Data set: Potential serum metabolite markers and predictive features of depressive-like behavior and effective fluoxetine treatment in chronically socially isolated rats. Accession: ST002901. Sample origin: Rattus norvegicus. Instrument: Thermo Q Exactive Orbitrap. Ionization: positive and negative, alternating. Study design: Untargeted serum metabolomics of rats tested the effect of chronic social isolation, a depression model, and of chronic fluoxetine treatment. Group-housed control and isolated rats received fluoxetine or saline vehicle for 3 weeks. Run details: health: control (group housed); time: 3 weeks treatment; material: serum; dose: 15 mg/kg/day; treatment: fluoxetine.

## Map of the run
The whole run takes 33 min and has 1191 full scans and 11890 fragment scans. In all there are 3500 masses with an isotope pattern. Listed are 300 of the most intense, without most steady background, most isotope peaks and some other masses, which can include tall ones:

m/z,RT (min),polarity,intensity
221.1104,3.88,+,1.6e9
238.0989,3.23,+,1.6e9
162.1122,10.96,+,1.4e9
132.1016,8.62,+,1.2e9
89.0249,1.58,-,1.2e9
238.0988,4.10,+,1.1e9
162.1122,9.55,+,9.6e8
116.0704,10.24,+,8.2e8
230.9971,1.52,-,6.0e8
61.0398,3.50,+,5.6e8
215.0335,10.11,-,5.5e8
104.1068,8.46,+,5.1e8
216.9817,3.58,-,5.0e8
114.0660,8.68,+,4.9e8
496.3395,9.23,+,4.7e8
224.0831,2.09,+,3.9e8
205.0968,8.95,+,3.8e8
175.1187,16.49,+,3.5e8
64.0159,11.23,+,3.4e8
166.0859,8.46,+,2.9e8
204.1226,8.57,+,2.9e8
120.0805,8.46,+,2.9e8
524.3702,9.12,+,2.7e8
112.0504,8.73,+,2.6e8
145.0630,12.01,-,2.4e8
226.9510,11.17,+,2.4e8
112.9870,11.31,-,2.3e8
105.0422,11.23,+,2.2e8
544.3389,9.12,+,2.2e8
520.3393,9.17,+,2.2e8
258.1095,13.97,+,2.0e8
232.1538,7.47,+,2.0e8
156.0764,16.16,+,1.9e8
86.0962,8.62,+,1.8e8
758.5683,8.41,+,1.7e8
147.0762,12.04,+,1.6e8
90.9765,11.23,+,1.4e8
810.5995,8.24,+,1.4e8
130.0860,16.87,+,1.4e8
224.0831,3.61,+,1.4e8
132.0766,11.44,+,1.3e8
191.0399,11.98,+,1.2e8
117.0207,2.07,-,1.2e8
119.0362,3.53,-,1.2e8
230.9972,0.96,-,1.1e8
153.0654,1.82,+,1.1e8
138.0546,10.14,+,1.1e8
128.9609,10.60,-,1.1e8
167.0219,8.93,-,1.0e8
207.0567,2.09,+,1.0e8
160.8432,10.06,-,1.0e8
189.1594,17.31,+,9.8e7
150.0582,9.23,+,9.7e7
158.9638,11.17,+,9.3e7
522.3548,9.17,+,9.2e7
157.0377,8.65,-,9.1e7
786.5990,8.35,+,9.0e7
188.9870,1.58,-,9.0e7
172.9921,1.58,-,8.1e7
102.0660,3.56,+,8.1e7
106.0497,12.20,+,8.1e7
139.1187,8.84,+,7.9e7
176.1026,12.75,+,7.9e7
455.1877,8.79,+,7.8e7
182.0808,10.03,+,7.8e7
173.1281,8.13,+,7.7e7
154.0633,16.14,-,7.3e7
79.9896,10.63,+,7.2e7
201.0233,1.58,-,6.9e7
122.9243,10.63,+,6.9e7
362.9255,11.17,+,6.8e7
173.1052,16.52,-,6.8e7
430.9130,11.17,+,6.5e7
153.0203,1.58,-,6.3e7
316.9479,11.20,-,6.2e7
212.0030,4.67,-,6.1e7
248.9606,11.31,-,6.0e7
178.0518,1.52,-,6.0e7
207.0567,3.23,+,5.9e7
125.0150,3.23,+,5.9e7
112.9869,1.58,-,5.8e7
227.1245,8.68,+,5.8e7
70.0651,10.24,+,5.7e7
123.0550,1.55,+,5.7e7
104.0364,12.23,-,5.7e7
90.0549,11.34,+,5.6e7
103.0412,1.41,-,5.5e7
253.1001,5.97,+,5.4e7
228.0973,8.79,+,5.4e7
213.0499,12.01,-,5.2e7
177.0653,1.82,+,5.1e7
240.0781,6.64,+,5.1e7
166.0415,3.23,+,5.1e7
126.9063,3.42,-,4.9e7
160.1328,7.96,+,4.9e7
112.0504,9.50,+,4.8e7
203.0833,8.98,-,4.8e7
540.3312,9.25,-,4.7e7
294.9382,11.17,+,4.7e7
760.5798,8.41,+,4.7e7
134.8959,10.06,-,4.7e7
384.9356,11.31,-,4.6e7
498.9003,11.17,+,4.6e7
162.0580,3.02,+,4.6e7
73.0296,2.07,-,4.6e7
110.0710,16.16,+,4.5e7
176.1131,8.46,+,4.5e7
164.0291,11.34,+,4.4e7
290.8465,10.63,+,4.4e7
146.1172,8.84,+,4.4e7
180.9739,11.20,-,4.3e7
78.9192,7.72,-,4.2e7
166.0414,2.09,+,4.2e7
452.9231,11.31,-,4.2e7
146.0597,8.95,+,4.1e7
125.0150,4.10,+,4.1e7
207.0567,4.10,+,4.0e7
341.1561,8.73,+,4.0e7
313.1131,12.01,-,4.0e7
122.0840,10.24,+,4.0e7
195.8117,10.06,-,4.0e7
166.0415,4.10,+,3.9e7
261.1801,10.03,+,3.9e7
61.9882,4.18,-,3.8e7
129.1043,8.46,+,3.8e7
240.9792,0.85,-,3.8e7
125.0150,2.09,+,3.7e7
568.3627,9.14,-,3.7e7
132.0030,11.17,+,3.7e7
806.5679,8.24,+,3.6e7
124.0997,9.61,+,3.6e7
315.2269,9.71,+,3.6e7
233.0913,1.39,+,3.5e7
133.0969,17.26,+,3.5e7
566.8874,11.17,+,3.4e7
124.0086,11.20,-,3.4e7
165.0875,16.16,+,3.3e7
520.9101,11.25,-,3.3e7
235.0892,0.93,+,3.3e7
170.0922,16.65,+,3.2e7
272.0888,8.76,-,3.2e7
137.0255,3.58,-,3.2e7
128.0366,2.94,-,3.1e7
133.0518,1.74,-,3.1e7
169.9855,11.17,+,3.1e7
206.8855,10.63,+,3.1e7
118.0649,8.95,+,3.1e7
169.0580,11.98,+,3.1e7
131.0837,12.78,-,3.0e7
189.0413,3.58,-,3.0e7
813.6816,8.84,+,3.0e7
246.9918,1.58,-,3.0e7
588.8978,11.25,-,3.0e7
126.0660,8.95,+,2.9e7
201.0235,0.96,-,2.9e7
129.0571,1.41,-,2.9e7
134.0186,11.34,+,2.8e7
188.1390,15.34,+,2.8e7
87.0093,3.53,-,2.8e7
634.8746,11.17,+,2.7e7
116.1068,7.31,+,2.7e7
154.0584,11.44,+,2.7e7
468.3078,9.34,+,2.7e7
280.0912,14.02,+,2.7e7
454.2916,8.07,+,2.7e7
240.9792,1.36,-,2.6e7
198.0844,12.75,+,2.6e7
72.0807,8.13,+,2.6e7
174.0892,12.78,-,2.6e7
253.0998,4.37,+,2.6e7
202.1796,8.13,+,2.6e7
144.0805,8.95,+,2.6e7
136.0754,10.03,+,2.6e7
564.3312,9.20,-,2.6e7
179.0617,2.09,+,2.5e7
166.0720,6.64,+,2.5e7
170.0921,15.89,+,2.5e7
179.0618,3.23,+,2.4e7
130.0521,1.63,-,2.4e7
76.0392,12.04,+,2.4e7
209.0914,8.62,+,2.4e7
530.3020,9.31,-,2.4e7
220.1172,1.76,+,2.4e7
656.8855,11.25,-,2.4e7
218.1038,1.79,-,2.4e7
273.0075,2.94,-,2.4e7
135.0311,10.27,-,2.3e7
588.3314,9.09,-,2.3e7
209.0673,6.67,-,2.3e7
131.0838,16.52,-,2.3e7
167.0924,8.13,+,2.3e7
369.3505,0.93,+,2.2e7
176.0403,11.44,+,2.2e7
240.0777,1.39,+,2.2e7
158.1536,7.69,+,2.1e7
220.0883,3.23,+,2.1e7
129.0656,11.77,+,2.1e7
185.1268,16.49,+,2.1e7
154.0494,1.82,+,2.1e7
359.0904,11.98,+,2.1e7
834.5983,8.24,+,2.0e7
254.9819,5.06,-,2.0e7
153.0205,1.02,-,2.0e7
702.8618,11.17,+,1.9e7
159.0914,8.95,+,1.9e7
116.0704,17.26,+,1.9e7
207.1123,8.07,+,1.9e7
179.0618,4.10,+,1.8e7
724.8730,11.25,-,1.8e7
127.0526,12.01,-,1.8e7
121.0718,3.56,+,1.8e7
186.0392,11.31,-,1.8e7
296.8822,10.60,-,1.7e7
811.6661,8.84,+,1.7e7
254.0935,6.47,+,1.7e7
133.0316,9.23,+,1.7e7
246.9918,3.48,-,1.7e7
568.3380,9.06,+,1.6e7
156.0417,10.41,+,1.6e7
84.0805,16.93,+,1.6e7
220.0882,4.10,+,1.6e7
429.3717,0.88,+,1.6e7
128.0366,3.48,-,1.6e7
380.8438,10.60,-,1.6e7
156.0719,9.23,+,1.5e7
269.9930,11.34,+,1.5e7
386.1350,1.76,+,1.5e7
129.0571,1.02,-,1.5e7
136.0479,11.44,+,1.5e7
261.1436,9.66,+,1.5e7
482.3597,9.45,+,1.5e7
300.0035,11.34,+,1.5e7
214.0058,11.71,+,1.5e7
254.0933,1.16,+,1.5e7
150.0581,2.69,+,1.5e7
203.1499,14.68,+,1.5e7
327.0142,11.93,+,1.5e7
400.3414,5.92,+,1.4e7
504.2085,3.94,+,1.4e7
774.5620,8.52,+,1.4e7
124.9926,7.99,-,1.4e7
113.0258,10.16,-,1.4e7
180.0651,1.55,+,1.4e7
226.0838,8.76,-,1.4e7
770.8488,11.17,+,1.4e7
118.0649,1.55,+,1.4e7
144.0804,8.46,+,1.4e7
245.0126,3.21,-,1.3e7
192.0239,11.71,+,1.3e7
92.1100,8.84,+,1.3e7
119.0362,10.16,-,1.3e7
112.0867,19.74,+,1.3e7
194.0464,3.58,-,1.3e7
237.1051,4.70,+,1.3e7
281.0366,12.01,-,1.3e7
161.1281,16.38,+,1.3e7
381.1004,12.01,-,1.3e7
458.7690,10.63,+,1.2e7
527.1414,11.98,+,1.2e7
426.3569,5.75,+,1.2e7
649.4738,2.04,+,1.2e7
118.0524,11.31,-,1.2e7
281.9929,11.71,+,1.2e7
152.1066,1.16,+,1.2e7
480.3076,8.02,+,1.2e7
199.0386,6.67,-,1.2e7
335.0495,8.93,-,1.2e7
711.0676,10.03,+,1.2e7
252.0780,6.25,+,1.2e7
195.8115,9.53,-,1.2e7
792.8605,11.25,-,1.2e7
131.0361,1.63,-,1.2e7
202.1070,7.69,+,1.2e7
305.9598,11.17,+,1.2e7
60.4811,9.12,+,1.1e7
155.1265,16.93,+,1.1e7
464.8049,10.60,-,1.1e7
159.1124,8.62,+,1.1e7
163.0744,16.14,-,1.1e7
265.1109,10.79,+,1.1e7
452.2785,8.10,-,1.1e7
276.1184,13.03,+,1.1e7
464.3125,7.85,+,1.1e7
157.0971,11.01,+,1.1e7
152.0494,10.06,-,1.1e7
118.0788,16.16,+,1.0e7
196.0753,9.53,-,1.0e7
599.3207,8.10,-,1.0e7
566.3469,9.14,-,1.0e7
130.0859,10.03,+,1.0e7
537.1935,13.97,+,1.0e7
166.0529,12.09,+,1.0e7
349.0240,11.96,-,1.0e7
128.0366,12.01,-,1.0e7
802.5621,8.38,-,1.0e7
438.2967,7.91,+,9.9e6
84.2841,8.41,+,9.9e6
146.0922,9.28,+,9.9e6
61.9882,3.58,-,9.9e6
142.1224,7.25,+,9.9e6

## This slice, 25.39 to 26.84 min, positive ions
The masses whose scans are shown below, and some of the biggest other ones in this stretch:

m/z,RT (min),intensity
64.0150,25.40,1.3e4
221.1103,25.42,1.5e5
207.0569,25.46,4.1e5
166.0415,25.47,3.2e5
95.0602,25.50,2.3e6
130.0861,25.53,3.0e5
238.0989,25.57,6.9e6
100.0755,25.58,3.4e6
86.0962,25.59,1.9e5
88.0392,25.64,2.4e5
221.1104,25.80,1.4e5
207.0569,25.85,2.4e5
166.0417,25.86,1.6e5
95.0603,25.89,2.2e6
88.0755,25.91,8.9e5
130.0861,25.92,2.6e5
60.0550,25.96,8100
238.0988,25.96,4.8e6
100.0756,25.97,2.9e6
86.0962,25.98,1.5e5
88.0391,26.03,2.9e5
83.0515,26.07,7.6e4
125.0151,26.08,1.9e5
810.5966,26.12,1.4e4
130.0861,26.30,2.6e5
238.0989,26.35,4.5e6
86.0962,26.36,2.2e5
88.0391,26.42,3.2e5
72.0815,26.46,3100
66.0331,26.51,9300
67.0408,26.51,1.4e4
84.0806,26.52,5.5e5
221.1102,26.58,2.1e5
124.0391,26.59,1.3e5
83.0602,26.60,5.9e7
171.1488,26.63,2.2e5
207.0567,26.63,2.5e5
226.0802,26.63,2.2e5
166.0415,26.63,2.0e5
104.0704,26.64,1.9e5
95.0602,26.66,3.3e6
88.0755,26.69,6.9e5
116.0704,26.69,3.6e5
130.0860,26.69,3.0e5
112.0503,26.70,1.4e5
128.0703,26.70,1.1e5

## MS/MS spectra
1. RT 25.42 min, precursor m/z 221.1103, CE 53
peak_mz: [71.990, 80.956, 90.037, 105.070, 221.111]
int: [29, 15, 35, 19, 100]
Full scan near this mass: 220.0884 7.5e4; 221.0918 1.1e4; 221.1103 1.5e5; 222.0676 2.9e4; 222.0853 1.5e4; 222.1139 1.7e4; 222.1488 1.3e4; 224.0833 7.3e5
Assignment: Xylazine, Cc1cccc(C)c1NC1=NCCCS1; C12H16N2S, [M+H]+. No standard was run.
Peak assignments:
- m/z 71.990 C2H2NS+
- m/z 90.037 C3H8NS+
- m/z 105.070 C8H9+ (piece *c1c(C)cccc1C)
- m/z 221.111 precursor
Possible structures for C12H16N2S [M+H]+ (probability):
- Xylazine, Cc1cccc(C)c1NC1=NCCCS1, p=0.93
- none of these, p=0.07

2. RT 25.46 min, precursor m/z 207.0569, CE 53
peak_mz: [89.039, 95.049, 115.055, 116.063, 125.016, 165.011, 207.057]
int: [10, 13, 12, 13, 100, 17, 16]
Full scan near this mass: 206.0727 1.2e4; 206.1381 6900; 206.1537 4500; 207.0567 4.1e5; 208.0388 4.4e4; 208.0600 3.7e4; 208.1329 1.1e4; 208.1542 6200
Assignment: The ion is C12H12ClO+.
Peak assignments:
- m/z 89.039 C7H5+
- m/z 95.049 C6H7O+
- m/z 115.055 C9H7+ loss of C3H5ClO
- m/z 116.063 C9H8+•
- m/z 125.016 C7H6Cl+ loss of C5H6O
- m/z 165.011 C9H6ClO+ loss of C3H6
- m/z 207.057 precursor

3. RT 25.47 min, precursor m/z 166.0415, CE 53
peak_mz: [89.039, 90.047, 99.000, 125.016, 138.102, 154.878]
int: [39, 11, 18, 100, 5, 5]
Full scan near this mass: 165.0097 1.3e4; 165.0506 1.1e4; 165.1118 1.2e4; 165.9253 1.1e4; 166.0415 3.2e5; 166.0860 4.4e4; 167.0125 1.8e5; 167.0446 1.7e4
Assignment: The ion is C9H9ClN+. Likely class: Benzene and substituted derivatives.
Peak assignments:
- m/z 89.039 C7H5+ loss of C2H4ClN
- m/z 90.047 C7H6+•
- m/z 99.000 C5H4Cl+ loss of C4H5N
- m/z 125.016 C7H6Cl+ loss of C2H3N

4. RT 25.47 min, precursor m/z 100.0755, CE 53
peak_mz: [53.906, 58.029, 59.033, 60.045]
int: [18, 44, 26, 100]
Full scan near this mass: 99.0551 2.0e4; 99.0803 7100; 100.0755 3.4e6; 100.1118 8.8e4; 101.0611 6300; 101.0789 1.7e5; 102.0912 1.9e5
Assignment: The ion is C5H10NO+.
Peak assignments:
- m/z 58.029 C2H4NO+ loss of C3H6
- m/z 60.045 C2H6NO+ loss of C3H4

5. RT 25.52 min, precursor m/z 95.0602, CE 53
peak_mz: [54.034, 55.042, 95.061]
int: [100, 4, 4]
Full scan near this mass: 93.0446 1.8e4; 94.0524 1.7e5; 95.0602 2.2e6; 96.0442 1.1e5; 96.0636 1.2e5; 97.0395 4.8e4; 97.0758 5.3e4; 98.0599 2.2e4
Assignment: The ion is C5H7N2+.
Peak assignments:
- m/z 54.034 C3H4N+ loss of C2H3N
- m/z 95.061 precursor

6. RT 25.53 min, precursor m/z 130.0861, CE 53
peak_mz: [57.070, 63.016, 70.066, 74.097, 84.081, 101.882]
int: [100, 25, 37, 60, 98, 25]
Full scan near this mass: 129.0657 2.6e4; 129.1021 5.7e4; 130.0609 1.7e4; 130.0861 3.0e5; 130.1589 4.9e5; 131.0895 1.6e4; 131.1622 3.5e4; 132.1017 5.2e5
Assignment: Ion C6H12NO2+, likely [M+H]+ of C6H11NO2; structure open.
Peak assignments:
- m/z 57.070 C4H9+ loss of C2H3NO2
- m/z 70.066 C4H8N+ loss of C2H4O2
- m/z 74.097 C4H12N+ loss of C2O2
- m/z 84.081 C5H10N+ loss of CH2O2
Possible structures for C6H11NO2 [M+H]+ (probability):
- 2-iminohexanoic acid, CCCCC(=N)C(=O)O, p=0.04
- 2-imino-3-methylpentanoic acid, CCC(C)C(=N)C(=O)O, p=0.04
- Pipecolic acid, O=C(O)C1CCCCN1, p=0.03
- none of these, p=0.89

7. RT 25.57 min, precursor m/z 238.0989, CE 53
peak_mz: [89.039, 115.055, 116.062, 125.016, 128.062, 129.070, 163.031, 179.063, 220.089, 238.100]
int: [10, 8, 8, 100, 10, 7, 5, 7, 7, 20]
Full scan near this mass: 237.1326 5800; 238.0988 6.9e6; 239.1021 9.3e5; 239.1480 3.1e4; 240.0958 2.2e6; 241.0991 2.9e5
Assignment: Putatively Ketamine (C13H16ClNO, [M+H]+): CNC1(c2ccccc2Cl)CCCCC1=O.
Peak assignments:
- m/z 89.039 C7H5+
- m/z 115.055 C9H7+
- m/z 125.016 C7H6Cl+ chlorobenzyl
- m/z 128.062 C10H8+•
- m/z 129.070 C10H9+
- m/z 163.031 C10H8Cl+ loss of C3H9NO
- m/z 238.100 precursor

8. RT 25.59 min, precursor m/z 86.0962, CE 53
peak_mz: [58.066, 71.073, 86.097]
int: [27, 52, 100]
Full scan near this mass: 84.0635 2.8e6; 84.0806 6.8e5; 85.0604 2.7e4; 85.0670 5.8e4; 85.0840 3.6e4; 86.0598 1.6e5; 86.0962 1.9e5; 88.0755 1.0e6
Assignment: The ion is C5H12N+.
Peak assignments:
- m/z 58.066 C3H8N+ loss of C2H4
- m/z 86.097 precursor

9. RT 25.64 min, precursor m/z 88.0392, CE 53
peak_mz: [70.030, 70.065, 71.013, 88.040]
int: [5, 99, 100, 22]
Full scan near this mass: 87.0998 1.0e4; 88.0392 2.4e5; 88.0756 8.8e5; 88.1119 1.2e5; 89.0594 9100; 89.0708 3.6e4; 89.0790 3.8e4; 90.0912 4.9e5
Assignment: The ion is C3H6NO2+.
Peak assignments:
- m/z 70.030 C3H4NO+ loss of H2O
- m/z 71.013 C3H3O2+ loss of NH3
- m/z 88.040 precursor

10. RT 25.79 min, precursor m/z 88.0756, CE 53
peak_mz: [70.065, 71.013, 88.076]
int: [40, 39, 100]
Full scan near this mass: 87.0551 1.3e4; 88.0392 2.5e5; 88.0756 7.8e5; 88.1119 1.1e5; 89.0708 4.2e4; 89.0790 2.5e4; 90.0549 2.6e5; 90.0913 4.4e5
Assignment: Ion C4H10NO+, likely [M+H]+ of C4H9NO; structure open.
Peak assignments:
- m/z 70.065 C4H8N+ loss of H2O
- m/z 88.076 precursor
Possible structures for C4H9NO [M+H]+ (probability):
- 2-(1-Aziridinyl)ethanol, OCCN1CC1, p=0.17
- pyrrolidin-3-ol, OC1CCNC1, p=0.06
- Morpholine, C1COCCN1, p=0.06
- 3-aminobutan-2-one, CC(=O)C(C)N, p=0.04
- none of these, p=0.67

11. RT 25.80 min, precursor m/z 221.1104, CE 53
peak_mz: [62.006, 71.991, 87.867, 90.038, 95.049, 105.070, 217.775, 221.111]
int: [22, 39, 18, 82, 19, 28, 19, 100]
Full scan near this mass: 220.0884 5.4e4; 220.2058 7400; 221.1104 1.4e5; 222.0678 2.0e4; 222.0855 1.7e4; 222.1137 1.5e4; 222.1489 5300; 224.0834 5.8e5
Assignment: [M+H]+ of C12H16N2S: Xylazine, Cc1cccc(C)c1NC1=NCCCS1, or an isomer much like it. Likely class: Benzene and substituted derivatives.
Peak assignments:
- m/z 62.006 CH4NS+
- m/z 71.991 C2H2NS+
- m/z 90.038 C3H8NS+
- m/z 105.070 C8H9+
- m/z 221.111 precursor
Possible structures for C12H16N2S [M+H]+ (probability):
- Xylazine, Cc1cccc(C)c1NC1=NCCCS1, p=0.46
- none of these, p=0.54

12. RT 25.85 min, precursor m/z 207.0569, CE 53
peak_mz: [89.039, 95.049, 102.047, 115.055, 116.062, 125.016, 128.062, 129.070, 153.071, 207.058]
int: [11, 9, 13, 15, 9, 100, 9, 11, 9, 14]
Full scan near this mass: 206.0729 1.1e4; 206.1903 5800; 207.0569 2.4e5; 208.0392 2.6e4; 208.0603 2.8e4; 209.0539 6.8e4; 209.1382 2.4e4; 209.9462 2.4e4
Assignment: The ion is C12H12ClO+.
Peak assignments:
- m/z 89.039 C7H5+
- m/z 95.049 C6H7O+
- m/z 102.047 C8H6+•
- m/z 115.055 C9H7+ loss of C3H5ClO
- m/z 125.016 C7H6Cl+ loss of C5H6O
- m/z 129.070 C10H9+ loss of C2H3ClO
- m/z 153.071 C12H9+
- m/z 207.058 precursor
Possible structures for C12H13ClO2 [M+H-H2O]+ (probability):
- 2-(2-chlorophenyl)-2-hydroxycyclohexan-1-one, O=C1CCCCC1(O)c1ccccc1Cl, p=0.15
- none of these, p=0.85

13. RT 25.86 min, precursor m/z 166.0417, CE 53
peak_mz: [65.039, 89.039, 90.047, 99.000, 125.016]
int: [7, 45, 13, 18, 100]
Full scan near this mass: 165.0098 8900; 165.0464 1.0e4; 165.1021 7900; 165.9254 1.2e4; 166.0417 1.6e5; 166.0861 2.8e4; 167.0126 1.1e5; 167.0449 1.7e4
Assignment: The ion is C9H9ClN+. Likely class: Benzene and substituted derivatives.
Peak assignments:
- m/z 65.039 C5H5+
- m/z 89.039 C7H5+ loss of C2H4ClN
- m/z 90.047 C7H6+•
- m/z 99.000 C5H4Cl+ loss of C4H5N
- m/z 125.016 C7H6Cl+ loss of C2H3N

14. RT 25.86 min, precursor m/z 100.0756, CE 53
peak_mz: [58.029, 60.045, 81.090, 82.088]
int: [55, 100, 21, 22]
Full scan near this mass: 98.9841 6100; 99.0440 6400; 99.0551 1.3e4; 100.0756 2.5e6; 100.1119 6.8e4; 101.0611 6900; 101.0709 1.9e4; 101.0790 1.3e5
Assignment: The ion is C5H10NO+.
Peak assignments:
- m/z 58.029 C2H4NO+ loss of C3H6
- m/z 60.045 C2H6NO+ loss of C3H4
Possible structures for C5H9NO [M+H]+ (probability):
- alpha-Valerolactam, CCCC1NC1=O, p=0.10
- 1-propylaziridin-2-one, CCCN1CC1=O, p=0.06
- N-but-3-ynyl-N-methylhydroxylamine, C#CCCN(C)O, p=0.04
- none of these, p=0.80

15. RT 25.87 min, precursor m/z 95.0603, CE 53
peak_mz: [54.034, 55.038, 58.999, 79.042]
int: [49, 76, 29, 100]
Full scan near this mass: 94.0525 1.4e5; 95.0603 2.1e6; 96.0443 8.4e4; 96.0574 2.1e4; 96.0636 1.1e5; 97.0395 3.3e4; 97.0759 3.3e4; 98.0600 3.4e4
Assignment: The ion is C5H7N2+.
Peak assignments:
- m/z 54.034 C3H4N+ loss of C2H3N
- m/z 79.042 C5H5N+•

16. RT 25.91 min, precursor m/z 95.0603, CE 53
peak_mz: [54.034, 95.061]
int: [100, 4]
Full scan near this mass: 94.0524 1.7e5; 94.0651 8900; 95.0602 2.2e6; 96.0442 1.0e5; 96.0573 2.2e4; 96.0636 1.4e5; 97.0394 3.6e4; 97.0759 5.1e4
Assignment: The ion is C5H7N2+.
Peak assignments:
- m/z 54.034 C3H4N+ loss of C2H3N
- m/z 95.061 precursor

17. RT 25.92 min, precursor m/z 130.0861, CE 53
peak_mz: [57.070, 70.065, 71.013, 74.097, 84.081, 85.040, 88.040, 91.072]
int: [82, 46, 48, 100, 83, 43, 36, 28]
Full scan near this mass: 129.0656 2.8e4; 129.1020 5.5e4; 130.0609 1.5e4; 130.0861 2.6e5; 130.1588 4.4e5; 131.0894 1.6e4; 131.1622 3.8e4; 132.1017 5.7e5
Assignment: Ion C6H12NO2+, likely [M+H]+ of C6H11NO2; structure open. Likely class: Carboxylic acids and derivatives.
Peak assignments:
- m/z 57.070 C4H9+ loss of C2H3NO2
- m/z 70.065 C4H8N+ loss of C2H4O2
- m/z 71.013 C3H3O2+ loss of C3H9N
- m/z 74.097 C4H12N+ loss of C2O2
- m/z 84.081 C5H10N+ loss of CH2O2
- m/z 88.040 C3H6NO2+ loss of C3H6
Possible structures for C6H11NO2 [M+H]+ (probability):
- Pipecolic acid, O=C(O)C1CCCCN1, p=0.16
- 2-iminohexanoic acid, CCCCC(=N)C(=O)O, p=0.04
- none of these, p=0.80

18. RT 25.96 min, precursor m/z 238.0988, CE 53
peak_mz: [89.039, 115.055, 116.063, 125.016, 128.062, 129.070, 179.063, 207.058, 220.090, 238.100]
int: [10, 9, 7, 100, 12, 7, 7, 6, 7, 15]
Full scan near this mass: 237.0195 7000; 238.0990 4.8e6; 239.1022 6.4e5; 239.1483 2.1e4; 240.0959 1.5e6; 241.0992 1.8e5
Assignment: Ketamine, C13H16ClNO, [M+H]+, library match (level 2). SMILES CNC1(c2ccccc2Cl)CCCCC1=O. Class: Benzene and substituted derivatives.
Peak assignments:
- m/z 89.039 C7H5+
- m/z 115.055 C9H7+
- m/z 125.016 C7H6Cl+ chlorobenzyl
- m/z 128.062 C10H8+•
- m/z 129.070 C10H9+
- m/z 238.100 precursor

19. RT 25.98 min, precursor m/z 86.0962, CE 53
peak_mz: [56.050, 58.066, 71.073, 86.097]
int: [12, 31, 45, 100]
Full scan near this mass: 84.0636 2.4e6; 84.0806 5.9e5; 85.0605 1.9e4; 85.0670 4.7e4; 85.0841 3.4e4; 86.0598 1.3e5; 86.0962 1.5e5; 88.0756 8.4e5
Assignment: The ion is C5H12N+.
Peak assignments:
- m/z 56.050 C3H6N+ loss of C2H6
- m/z 58.066 C3H8N+ loss of C2H4
- m/z 86.097 precursor

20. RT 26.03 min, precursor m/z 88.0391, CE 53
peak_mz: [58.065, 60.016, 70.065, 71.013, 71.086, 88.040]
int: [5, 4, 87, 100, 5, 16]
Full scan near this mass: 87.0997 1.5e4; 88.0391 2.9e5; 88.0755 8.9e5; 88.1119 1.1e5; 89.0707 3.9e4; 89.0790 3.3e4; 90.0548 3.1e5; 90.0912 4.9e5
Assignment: The ion is C3H6NO2+.
Peak assignments:
- m/z 71.013 C3H3O2+ loss of NH3
- m/z 88.040 precursor

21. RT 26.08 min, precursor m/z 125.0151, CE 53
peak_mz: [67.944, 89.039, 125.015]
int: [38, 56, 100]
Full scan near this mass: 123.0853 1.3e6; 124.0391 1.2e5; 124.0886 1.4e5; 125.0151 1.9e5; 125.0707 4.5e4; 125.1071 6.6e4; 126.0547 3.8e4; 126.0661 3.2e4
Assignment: The ion is C7H6Cl+. Possibly formed in the source.
Peak assignments:
- m/z 89.039 C7H5+ loss of HCl
- m/z 125.015 precursor

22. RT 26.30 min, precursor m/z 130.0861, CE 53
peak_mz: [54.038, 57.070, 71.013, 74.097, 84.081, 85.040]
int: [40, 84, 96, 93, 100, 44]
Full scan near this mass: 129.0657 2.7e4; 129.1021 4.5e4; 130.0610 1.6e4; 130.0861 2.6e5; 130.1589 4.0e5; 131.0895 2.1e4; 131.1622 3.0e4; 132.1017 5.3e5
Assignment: The ion is C6H12NO2+.
Peak assignments:
- m/z 57.070 C4H9+ loss of C2H3NO2
- m/z 71.013 C3H3O2+ loss of C3H9N
- m/z 74.097 C4H12N+ loss of C2O2
- m/z 84.081 C5H10N+ loss of CH2O2

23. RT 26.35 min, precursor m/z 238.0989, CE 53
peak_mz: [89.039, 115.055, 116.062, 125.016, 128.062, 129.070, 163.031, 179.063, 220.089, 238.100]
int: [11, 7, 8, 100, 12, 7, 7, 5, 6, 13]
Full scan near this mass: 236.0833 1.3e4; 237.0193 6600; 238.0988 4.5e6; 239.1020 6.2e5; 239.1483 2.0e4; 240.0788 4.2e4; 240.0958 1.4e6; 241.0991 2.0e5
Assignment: C13H16ClNO, seen as [M+H]+. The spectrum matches Ketamine, O=C1CCCCC1(NC)c1ccccc1Cl (MSI level 2). Belongs to Benzenoids / Benzene and substituted derivatives.
Peak assignments:
- m/z 89.039 C7H5+
- m/z 115.055 C9H7+
- m/z 125.016 C7H6Cl+ chlorobenzyl
- m/z 128.062 C10H8+•
- m/z 129.070 C10H9+
- m/z 163.031 C10H8Cl+ loss of C3H9NO
- m/z 238.100 precursor

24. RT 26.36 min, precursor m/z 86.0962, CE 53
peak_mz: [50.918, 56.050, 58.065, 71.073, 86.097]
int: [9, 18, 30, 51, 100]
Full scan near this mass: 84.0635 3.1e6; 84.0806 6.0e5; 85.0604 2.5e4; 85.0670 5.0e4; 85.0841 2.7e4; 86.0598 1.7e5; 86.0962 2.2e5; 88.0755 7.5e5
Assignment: The ion is C5H12N+. Likely class: Organonitrogen compounds.
Peak assignments:
- m/z 56.050 C3H6N+ loss of C2H6
- m/z 58.065 C3H8N+ loss of C2H4
- m/z 86.097 precursor

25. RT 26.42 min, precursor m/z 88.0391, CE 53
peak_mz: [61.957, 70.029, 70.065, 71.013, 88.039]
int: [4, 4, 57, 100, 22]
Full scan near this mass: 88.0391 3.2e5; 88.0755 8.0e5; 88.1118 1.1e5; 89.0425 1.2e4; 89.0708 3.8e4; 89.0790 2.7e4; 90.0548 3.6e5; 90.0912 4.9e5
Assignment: The ion is C3H6NO2+.
Peak assignments:
- m/z 71.013 C3H3O2+ loss of NH3
- m/z 88.039 precursor

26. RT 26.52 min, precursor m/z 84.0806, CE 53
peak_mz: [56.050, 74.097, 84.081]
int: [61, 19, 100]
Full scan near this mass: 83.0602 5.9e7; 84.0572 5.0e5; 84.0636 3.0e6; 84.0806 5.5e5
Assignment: The ion is C5H10N+.
Peak assignments:
- m/z 56.050 C3H6N+ loss of C2H4
- m/z 84.081 precursor
Possible structures for C5H11NO [M+H-H2O]+ (probability):
- N-Butylformamide, CCCCNC=O, p=0.17
- Diethylformamide, CCN(C=O)CC, p=0.03
- none of these, p=0.80

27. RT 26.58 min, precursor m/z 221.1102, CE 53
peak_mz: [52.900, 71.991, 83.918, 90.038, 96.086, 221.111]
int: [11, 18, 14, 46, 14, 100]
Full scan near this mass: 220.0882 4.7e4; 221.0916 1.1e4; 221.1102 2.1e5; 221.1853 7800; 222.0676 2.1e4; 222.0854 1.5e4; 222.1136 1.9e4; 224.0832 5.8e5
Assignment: Xylazine, Cc1cccc(C)c1NC1=NCCCS1; C12H16N2S, [M+H]+. No standard was run. Likely class: Benzene and substituted derivatives.
Peak assignments:
- m/z 71.991 C2H2NS+
- m/z 90.038 C3H8NS+
- m/z 221.111 precursor
Possible structures for C12H16N2S [M+H]+ (probability):
- Xylazine, Cc1cccc(C)c1NC1=NCCCS1, p=0.95
- none of these, p=0.05

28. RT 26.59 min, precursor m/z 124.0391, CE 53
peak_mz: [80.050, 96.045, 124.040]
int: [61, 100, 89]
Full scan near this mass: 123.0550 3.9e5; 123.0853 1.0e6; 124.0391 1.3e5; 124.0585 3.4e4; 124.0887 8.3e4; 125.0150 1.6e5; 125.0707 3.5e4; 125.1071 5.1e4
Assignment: [M+H]+ of C6H5NO2; a weak lead is nicotinic acid, O=C(O)c1cccnc1 or something close to it. The spectrum may be mixed.
Peak assignments:
- m/z 80.050 C5H6N+ loss of CO2
- m/z 96.045 C5H6NO+ loss of CO
- m/z 124.040 precursor
Possible structures for C6H5NO2 [M+H]+ (probability):
- nicotinic acid, O=C(O)c1cccnc1, p=0.38
- Isonicotinic acid, O=C(O)c1ccncc1, p=0.10
- none of these, p=0.52

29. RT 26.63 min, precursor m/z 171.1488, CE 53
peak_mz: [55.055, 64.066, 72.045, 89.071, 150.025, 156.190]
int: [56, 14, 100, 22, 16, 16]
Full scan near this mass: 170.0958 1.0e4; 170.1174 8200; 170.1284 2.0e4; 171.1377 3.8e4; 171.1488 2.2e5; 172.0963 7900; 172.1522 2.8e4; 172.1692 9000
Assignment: [M+H]+ of C9H18N2O; best candidate, uncertain: 3-Cyclohexyl-1,1-dimethylurea, CN(C)C(=O)NC1CCCCC1.
Peak assignments:
- m/z 55.055 C4H7+
- m/z 72.045 C3H6NO+ loss of C6H13N
- m/z 89.071 C3H9N2O+ loss of C6H10
Possible structures for C9H18N2O [M+H]+ (probability):
- 3-Cyclohexyl-1,1-dimethylurea, CN(C)C(=O)NC1CCCCC1, p=0.50
- none of these, p=0.50

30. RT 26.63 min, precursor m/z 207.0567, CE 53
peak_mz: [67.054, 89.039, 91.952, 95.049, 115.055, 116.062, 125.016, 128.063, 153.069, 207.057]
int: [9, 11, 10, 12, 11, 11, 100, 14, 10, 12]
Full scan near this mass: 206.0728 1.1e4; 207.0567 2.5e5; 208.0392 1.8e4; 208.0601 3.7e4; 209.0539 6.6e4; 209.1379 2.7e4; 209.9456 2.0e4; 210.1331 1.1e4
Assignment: The ion is C12H12ClO+.
Peak assignments:
- m/z 67.054 C5H7+
- m/z 89.039 C7H5+
- m/z 95.049 C6H7O+
- m/z 115.055 C9H7+ loss of C3H5ClO
- m/z 116.062 C9H8+•
- m/z 125.016 C7H6Cl+ loss of C5H6O
- m/z 128.063 C10H8+•
- m/z 207.057 precursor
Possible structures for C12H13ClO2 [M+H-H2O]+ (probability):
- 2-(2-chlorophenyl)-2-hydroxycyclohexan-1-one, O=C1CCCCC1(O)c1ccccc1Cl, p=0.15
- none of these, p=0.85

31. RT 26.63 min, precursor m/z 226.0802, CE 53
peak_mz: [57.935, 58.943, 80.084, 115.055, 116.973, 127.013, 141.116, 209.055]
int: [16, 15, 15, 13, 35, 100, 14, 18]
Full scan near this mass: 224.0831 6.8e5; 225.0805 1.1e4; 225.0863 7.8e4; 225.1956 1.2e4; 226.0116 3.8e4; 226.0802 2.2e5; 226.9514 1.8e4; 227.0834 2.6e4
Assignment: The ion is C12H15ClNO+. The selected precursor is its M+2 isotope peak.

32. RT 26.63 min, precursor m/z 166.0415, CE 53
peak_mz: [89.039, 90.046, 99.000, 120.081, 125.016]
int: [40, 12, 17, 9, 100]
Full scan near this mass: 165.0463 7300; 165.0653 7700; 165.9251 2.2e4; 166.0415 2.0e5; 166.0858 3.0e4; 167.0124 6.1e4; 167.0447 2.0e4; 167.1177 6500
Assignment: The ion is C9H9ClN+. Likely class: Benzene and substituted derivatives.
Peak assignments:
- m/z 89.039 C7H5+ loss of C2H4ClN
- m/z 90.046 C7H6+•
- m/z 99.000 C5H4Cl+ loss of C4H5N
- m/z 125.016 C7H6Cl+ loss of C2H3N

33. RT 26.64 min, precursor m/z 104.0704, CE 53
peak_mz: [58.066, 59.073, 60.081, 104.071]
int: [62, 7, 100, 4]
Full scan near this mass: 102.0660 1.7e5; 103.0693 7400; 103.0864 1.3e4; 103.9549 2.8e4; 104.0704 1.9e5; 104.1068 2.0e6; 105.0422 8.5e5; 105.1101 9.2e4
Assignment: Ion C4H10NO2+, likely [M+H]+ of C4H9NO2; structure open. The spectrum may be mixed.
Peak assignments:
- m/z 58.066 C3H8N+ loss of CH2O2
- m/z 60.081 C3H10N+ loss of CO2
- m/z 104.071 precursor

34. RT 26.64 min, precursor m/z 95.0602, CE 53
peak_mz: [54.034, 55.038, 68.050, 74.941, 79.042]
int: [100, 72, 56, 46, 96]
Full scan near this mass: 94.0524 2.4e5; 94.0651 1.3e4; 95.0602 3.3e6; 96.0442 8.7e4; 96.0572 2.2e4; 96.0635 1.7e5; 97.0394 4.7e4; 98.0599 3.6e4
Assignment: The ion is C5H7N2+.
Peak assignments:
- m/z 54.034 C3H4N+ loss of C2H3N
- m/z 68.050 C4H6N+ loss of HCN
- m/z 79.042 C5H5N+•

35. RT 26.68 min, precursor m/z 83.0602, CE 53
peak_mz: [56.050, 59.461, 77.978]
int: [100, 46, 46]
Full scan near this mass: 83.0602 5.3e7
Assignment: Ion C4H7N2+, likely [M+H]+ of C4H6N2; structure open. A better scan would help confirm this.
Peak assignments:
- m/z 56.050 C3H6N+ loss of HCN
Possible structures for C4H6N2 [M+H]+ (probability):
- Fomepizole, Cc1cn[nH]c1, p=0.34
- 4-methylimidazole, Cc1cnc[nH]1, p=0.06
- none of these, p=0.60

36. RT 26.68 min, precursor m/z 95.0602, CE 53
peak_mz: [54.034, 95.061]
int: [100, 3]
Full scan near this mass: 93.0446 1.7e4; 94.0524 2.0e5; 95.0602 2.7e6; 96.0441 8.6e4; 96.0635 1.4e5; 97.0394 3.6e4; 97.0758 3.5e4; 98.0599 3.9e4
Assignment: The ion is C5H7N2+.
Peak assignments:
- m/z 54.034 C3H4N+ loss of C2H3N
- m/z 95.061 precursor

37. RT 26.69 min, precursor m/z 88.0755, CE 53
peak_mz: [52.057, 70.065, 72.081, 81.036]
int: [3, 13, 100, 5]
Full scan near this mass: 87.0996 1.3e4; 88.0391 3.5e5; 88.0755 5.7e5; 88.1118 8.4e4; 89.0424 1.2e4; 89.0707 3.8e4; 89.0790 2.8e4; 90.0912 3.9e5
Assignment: Ion C4H10NO+, likely [M+H]+ of C4H9NO; structure open.

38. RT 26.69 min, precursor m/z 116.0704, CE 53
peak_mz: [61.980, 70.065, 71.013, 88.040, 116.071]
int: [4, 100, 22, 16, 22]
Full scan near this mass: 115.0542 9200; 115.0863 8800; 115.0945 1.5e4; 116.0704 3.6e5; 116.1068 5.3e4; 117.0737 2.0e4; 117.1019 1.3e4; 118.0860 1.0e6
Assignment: [M+H]+ of C5H9NO2; best candidate, uncertain: Proline, O=C(O)C1CCCN1.
Peak assignments:
- m/z 70.065 C4H8N+ loss of CH2O2
- m/z 71.013 C3H3O2+ loss of C2H7N
- m/z 88.040 C3H6NO2+ loss of C2H4
- m/z 116.071 precursor
Possible structures for C5H9NO2 [M+H]+ (probability):
- Proline, O=C(O)C1CCCN1, p=0.59
- none of these, p=0.41

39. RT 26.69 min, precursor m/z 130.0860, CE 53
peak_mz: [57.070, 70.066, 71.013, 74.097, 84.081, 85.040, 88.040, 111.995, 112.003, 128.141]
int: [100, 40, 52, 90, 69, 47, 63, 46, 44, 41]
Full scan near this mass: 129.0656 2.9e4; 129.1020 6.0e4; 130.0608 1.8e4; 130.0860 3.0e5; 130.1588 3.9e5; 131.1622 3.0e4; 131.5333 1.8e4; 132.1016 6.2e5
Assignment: The ion is C6H12NO2+.
Peak assignments:
- m/z 57.070 C4H9+ loss of C2H3NO2
- m/z 70.066 C4H8N+ loss of C2H4O2
- m/z 71.013 C3H3O2+ loss of C3H9N
- m/z 74.097 C4H12N+ loss of C2O2
- m/z 84.081 C5H10N+ loss of CH2O2
- m/z 88.040 C3H6NO2+ loss of C3H6

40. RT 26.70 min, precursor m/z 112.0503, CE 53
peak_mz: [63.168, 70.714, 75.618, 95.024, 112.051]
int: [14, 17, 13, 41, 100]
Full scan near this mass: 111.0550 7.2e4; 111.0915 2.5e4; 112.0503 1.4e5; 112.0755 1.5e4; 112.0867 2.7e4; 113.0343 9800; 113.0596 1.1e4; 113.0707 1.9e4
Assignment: The ion is C4H6N3O+. A better scan would help confirm this.

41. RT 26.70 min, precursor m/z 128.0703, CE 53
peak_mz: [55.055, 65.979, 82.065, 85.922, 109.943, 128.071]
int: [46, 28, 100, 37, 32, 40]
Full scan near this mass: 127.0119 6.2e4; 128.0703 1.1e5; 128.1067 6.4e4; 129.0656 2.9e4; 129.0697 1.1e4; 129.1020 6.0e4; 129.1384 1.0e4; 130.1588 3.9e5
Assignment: The ion is C6H10NO2+.
Peak assignments:
- m/z 55.055 C4H7+ loss of C2H3NO2
- m/z 82.065 C5H8N+ loss of CH2O2
- m/z 128.071 precursor
Possible structures for C6H9NO2 [M+H]+ (probability):
- 2,3,4,5-tetrahydropyridine-2-carboxylic acid, O=C(O)C1CCCC=N1, p=0.34
- 4-methyl-2-pyrroline-5-carboxylic acid, CC1C=CNC1C(=O)O, p=0.13
- 4-Methylene-proline, C=C1CNC(C(=O)O)C1, p=0.10
- none of these, p=0.43

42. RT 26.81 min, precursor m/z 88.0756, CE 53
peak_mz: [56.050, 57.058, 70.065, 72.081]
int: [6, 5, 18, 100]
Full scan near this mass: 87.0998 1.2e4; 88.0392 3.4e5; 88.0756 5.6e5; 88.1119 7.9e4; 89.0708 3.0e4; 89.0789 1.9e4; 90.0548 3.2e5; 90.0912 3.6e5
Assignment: Ion C4H10NO+, likely [M+H]+ of C4H9NO; structure open.

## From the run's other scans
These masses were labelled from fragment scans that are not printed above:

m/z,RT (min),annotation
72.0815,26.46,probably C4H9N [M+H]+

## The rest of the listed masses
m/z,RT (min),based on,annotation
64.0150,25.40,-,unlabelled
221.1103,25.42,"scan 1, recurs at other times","Xylazine, C12H16N2S [M+H]+ (perhaps background, or a peak's tail)"
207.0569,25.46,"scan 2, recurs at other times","C12H12ClO+ (perhaps background, or a peak's tail)"
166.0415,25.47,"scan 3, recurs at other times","C9H9ClN+ (perhaps background, or a peak's tail)"
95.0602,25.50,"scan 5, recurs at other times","C5H7N2+ (perhaps background, or a peak's tail)"
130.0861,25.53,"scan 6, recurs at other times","probably C6H11NO2 [M+H]+ (perhaps background, or a peak's tail)"
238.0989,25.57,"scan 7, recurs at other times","putatively Ketamine, C13H16ClNO [M+H]+ (perhaps background, or a peak's tail)"
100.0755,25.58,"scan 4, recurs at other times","C5H10NO+ (perhaps background, or a peak's tail)"
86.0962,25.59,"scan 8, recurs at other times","C5H12N+ (perhaps background, or a peak's tail)"
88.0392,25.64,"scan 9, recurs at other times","C3H6NO2+ (perhaps background, or a peak's tail)"
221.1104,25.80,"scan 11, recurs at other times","Xylazine or an isomer, C12H16N2S [M+H]+ (perhaps background, or a peak's tail)"
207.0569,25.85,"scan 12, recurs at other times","C12H12ClO+ (perhaps background, or a peak's tail)"
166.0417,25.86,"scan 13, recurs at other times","C9H9ClN+ (perhaps background, or a peak's tail)"
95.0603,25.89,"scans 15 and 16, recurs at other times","C5H7N2+ (perhaps background, or a peak's tail)"
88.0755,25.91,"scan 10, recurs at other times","probably C4H9NO [M+H]+ (perhaps background, or a peak's tail)"
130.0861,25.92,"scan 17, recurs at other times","probably C6H11NO2 [M+H]+ (perhaps background, or a peak's tail)"
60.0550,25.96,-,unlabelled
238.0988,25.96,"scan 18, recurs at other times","putatively Ketamine, C13H16ClNO [M+H]+ (perhaps background, or a peak's tail)"
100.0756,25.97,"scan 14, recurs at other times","C5H10NO+ (perhaps background, or a peak's tail)"
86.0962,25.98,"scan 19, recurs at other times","C5H12N+ (perhaps background, or a peak's tail)"
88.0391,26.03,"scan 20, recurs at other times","C3H6NO2+ (perhaps background, or a peak's tail)"
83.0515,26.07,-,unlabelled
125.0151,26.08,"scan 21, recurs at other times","probably C7H6Cl+ (perhaps background, or a peak's tail)"
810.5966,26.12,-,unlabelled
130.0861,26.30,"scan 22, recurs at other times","C6H12NO2+ (perhaps background, or a peak's tail)"
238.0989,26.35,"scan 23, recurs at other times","putatively Ketamine, C13H16ClNO [M+H]+ (perhaps background, or a peak's tail)"
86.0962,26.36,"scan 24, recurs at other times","C5H12N+ (perhaps background, or a peak's tail)"
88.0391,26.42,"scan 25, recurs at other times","C3H6NO2+ (perhaps background, or a peak's tail)"
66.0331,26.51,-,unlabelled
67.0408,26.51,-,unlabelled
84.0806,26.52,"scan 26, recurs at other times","C5H10N+ (perhaps background, or a peak's tail)"
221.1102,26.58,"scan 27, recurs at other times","Xylazine, C12H16N2S [M+H]+ (perhaps background, or a peak's tail)"
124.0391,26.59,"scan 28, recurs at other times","tentatively nicotinic acid or an isomer, C6H5NO2 [M+H]+ (the spectrum may be mixed) (perhaps background, or a peak's tail)"
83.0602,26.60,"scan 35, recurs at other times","probably C4H6N2 [M+H]+ (perhaps background, or a peak's tail)"
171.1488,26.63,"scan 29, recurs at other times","tentatively 3-Cyclohexyl-1,1-dimethylurea, C9H18N2O [M+H]+ (perhaps background, or a peak's tail)"
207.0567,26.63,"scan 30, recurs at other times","C12H12ClO+ (perhaps background, or a peak's tail)"
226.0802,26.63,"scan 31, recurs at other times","perhaps an isotope peak of C12H15ClNO+ (perhaps background, or a peak's tail)"
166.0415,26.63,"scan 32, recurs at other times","C9H9ClN+ (perhaps background, or a peak's tail)"
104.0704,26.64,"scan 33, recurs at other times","probably C4H9NO2 [M+H]+ (the spectrum may be mixed) (perhaps background, or a peak's tail)"
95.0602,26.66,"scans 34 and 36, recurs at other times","C5H7N2+ (perhaps background, or a peak's tail)"
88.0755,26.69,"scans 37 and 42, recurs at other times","probably C4H9NO [M+H]+ (perhaps background, or a peak's tail)"
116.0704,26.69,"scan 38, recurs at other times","tentatively Proline, C5H9NO2 [M+H]+ (perhaps background, or a peak's tail)"
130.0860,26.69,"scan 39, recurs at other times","C6H12NO2+ (perhaps background, or a peak's tail)"
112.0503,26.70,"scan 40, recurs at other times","probably C4H6N3O+ (perhaps background, or a peak's tail)"
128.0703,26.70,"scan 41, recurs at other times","C6H10NO2+ (perhaps background, or a peak's tail)"